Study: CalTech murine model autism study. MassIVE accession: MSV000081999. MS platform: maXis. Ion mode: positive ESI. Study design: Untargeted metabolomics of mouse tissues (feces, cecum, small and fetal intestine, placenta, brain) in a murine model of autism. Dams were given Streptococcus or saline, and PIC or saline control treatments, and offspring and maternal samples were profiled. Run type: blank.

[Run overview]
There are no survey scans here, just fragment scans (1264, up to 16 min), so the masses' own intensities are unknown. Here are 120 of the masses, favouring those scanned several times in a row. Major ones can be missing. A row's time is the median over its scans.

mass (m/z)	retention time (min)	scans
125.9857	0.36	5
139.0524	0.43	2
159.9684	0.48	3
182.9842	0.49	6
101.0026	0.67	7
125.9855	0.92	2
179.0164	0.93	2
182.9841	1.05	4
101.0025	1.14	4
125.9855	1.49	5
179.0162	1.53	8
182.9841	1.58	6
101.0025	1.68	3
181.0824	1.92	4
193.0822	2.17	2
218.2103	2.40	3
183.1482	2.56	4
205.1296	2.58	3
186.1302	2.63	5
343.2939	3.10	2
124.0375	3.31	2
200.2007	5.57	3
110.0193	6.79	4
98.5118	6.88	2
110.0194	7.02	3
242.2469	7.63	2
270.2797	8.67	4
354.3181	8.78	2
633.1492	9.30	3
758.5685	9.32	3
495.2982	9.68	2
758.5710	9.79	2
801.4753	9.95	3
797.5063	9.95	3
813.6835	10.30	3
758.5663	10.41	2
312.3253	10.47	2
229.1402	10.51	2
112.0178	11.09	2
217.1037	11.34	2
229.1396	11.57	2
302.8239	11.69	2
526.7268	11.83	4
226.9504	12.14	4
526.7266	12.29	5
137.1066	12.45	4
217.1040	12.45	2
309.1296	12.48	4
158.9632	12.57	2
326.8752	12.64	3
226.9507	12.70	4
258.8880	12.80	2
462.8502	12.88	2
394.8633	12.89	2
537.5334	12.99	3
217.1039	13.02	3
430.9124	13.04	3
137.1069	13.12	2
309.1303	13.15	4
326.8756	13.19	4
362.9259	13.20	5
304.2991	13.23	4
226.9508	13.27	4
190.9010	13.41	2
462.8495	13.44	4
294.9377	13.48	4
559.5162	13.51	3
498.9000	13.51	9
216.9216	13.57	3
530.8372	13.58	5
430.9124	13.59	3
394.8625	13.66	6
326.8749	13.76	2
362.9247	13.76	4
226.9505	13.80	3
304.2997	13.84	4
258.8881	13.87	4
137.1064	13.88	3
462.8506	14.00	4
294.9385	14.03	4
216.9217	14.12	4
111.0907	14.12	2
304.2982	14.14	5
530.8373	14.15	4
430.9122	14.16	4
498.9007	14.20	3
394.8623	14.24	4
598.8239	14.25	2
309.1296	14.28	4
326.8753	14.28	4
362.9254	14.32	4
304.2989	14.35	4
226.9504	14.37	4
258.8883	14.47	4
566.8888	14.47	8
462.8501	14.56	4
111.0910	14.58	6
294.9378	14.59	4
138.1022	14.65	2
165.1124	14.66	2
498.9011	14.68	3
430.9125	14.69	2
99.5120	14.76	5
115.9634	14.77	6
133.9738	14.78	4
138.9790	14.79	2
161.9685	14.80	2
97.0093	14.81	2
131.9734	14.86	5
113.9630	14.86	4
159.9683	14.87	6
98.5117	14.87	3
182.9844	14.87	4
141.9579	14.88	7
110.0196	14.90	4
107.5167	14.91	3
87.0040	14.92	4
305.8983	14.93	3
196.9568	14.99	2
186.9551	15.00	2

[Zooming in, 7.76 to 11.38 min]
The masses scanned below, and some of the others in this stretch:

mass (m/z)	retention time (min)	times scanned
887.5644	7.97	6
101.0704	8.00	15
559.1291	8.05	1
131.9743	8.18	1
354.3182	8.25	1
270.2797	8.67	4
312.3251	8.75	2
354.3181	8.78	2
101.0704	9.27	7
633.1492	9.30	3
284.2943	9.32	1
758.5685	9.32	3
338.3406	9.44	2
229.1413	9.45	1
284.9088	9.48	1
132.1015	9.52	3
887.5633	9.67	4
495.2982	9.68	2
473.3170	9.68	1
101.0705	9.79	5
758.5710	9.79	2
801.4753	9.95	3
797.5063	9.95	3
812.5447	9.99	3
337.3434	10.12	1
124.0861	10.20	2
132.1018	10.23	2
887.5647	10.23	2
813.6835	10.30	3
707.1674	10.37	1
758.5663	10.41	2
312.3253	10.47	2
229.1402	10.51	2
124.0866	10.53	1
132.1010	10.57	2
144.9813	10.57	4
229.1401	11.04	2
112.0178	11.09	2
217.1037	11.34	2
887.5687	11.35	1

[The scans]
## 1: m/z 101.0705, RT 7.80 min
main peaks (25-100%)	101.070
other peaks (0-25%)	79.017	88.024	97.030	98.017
Likely formula C4H8N2O ([M+H]+, ion C4H9N2O+).

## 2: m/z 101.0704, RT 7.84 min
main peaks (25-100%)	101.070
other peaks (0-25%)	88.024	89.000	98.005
Tentative composition C4H9N2O+. This scan alone may not settle the call.

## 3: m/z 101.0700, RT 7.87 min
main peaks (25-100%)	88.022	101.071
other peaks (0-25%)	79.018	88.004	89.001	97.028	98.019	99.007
Tentative composition C4H9N2O+. This scan alone may not settle the call.

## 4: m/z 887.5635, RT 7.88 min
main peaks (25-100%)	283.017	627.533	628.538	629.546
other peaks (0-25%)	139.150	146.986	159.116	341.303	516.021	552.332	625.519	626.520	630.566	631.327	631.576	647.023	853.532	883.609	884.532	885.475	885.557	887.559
Probably PI 38:4, C47H83O13P, as [M+H]+. Estimated probability 0.78.
Peak assignments:
159.116 C12H15+
283.017 C15H8O4P+
341.303 C21H41O3+
627.533 C41H71O4+
629.546 C41H73O4+

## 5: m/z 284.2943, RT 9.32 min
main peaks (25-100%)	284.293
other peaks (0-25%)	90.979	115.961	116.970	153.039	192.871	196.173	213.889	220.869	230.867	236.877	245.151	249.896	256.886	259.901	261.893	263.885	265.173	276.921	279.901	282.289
Tentative composition C18H38NO+.

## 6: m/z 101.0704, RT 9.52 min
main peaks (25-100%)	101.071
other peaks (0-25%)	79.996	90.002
Tentative composition C4H9N2O+. This scan alone may not settle the call.

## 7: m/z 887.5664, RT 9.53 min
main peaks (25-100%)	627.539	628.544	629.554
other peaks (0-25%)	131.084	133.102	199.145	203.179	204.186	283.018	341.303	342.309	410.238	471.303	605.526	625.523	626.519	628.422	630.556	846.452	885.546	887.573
Tentative composition C47H84O13P+.

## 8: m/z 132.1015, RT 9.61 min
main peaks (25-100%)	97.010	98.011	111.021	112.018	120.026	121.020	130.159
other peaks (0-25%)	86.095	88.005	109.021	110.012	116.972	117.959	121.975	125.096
Composition C6H14NO2+; not identified further. Much of the strong signal is not assigned to this ion.

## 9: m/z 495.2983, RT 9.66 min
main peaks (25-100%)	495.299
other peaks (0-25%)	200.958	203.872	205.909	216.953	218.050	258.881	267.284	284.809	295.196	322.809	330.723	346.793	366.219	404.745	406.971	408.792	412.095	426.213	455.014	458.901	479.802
Composition C29H45NaO3P+; not identified further. This ion alone may not settle the call.

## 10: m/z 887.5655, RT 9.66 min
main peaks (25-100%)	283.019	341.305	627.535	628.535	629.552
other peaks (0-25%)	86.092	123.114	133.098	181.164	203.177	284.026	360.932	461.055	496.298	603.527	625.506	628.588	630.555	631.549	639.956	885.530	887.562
Probably PI 38:4, C47H83O13P, as [M+H]+. This scan alone may not settle the call. Estimated probability 0.79.
Peak assignments:
283.019 C8H12O9P+
341.305 C21H41O3+
627.535 C41H71O4+
629.552 C41H73O4+
631.549 C37H75O7+
887.562 precursor

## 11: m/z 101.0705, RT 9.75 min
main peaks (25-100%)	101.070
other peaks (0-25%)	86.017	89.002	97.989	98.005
Tentative composition C4H9N2O+.

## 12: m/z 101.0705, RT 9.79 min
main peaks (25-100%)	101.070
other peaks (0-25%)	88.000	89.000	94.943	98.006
Tentative composition C4H9N2O+. This scan alone may not settle the call.

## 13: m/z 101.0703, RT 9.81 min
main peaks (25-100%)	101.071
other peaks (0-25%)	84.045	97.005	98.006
Tentative composition C4H9N2O+. This scan alone may not settle the call.

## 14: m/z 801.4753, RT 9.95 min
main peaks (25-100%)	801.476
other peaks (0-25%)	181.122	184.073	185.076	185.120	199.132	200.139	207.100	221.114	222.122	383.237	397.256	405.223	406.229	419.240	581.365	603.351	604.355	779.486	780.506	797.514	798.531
No confident formula. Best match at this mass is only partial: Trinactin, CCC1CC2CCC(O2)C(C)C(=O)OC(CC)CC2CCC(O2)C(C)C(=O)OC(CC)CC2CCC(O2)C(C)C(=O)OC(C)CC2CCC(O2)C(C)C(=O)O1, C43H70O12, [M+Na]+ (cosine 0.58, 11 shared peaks).

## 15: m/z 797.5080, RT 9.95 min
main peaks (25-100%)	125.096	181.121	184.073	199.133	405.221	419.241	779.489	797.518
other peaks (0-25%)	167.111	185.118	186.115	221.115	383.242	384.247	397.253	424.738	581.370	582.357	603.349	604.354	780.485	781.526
Neutral losses: NH3 to 780.485. No confident formula. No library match.

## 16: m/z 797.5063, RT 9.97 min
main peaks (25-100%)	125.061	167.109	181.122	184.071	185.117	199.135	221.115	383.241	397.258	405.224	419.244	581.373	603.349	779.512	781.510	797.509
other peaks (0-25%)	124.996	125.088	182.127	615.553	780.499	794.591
No confident formula. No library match.

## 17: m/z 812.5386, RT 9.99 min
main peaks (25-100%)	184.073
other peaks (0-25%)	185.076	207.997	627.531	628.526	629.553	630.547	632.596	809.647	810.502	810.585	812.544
Probably PS 38:4, C44H78NO10P, as [M+H]+. Estimated probability 0.79.
Peak assignments:
184.073 C5H15NO4P+
627.531 C41H71O4+ (loss of C3H8NO6P)
629.553 C41H73O4+ (loss of C3H6NO6P)
630.547 C40H72NO4+ (loss of C4H7O6P)
812.544 precursor

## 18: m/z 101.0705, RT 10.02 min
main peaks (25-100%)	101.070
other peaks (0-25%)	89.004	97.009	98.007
Tentative composition C4H9N2O+. This scan alone may not settle the call.

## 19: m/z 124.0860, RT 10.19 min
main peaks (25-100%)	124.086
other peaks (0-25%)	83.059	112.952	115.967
Composition C6H10N3+; not identified further. This scan alone may not settle the call.

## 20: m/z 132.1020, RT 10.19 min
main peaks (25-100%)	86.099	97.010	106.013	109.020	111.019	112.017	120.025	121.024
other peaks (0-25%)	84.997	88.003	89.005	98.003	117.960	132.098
Composition C6H14NO2+; not identified further. Much of the strong signal is not assigned to this ion.

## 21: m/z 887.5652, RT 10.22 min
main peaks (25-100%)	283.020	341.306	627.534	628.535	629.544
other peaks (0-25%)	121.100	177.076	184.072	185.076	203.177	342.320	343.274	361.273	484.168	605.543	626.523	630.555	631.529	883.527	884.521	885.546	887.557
Probably PI 38:4, C47H83O13P, as [M+H]+. This scan alone may not settle the call. Estimated probability 0.75.
Peak assignments:
121.100 C9H13+
177.076 C7H13O5+
283.020 C8H12O9P+
341.306 C21H41O3+
361.273 C23H37O3+
627.534 C41H71O4+
631.529 C40H71O5+
887.557 precursor

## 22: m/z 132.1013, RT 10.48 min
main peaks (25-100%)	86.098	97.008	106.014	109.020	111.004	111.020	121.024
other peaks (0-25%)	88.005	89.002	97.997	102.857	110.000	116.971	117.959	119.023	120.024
Tentative composition C6H14NO2+. Much of the strong signal is not assigned to this ion.

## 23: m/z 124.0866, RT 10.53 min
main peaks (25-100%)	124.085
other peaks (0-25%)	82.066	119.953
Tentative composition C6H10N3+. This scan alone may not settle the call.

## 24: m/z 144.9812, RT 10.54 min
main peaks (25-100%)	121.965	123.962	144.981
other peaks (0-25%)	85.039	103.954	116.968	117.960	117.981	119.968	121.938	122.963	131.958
Reads as inorganic or metal-containing ion. Estimated probability 0.80.

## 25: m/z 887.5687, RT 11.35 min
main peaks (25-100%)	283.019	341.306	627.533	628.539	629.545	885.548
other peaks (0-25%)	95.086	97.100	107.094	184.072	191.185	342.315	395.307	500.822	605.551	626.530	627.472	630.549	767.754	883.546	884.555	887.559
Likely formula C47H83O13P ([M+H]+, ion C47H84O13P+). Estimated probability 0.71. Likely class: Glycerophospholipids. This scan alone may not settle the call.
Peak assignments:
95.086 C7H11+
97.100 C7H13+
283.019 C8H12O9P+
341.306 C21H41O3+
605.551 C39H73O4+
627.533 C41H71O4+
887.559 precursor

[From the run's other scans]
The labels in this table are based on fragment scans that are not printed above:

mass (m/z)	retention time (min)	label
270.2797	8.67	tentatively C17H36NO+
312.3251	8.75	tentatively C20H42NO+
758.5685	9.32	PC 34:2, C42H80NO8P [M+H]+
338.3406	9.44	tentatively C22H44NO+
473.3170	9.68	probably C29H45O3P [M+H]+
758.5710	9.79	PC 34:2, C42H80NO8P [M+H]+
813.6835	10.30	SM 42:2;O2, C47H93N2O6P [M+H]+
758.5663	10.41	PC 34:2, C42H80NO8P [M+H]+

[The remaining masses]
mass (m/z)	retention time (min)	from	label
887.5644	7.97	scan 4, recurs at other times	likely PI 38:4, C47H83O13P [M+H]+ (perhaps background, or a peak's tail)
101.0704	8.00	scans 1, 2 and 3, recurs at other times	probably C4H8N2O [M+H]+ (perhaps background, or a peak's tail)
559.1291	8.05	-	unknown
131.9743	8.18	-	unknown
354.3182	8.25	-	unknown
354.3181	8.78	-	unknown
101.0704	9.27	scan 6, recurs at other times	tentatively C4H9N2O+ (perhaps background, or a peak's tail)
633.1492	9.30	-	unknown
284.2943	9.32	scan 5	tentatively C18H38NO+
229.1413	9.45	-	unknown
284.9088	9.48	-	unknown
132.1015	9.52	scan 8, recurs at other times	probably C6H14NO2+ (the spectrum may be mixed) (perhaps background, or a peak's tail)
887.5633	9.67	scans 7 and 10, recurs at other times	likely PI 38:4, C47H83O13P [M+H]+ (perhaps background, or a peak's tail)
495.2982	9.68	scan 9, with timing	probably [M+Na]+ of the molecule that gives 473.3170 (C29H45O3P)
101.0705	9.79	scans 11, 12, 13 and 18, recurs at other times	tentatively C4H9N2O+ (perhaps background, or a peak's tail)
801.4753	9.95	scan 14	unknown
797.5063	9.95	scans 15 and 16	unknown
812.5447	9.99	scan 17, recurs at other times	likely PS 38:4, C44H78NO10P [M+H]+ (perhaps background, or a peak's tail)
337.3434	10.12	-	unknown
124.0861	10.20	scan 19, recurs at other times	probably C6H10N3+ (perhaps background, or a peak's tail)
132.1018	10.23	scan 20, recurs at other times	probably C6H14NO2+ (the spectrum may be mixed) (perhaps background, or a peak's tail)
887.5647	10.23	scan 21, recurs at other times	likely PI 38:4, C47H83O13P [M+H]+ (perhaps background, or a peak's tail)
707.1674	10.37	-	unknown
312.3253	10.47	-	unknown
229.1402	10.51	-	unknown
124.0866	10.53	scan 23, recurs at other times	tentatively C6H10N3+ (perhaps background, or a peak's tail)
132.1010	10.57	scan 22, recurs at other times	tentatively C6H14NO2+ (the spectrum may be mixed) (perhaps background, or a peak's tail)
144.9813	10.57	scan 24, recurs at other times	probably an inorganic or metal-containing ion (perhaps background, or a peak's tail)
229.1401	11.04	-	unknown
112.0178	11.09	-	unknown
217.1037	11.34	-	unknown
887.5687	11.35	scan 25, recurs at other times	probably C47H83O13P [M+H]+ (perhaps background, or a peak's tail)

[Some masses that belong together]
- At 9.68 min, 2 masses probably come from one molecule, C29H45O3P: 473.3170 [M+H]+ and 495.2982 [M+Na]+.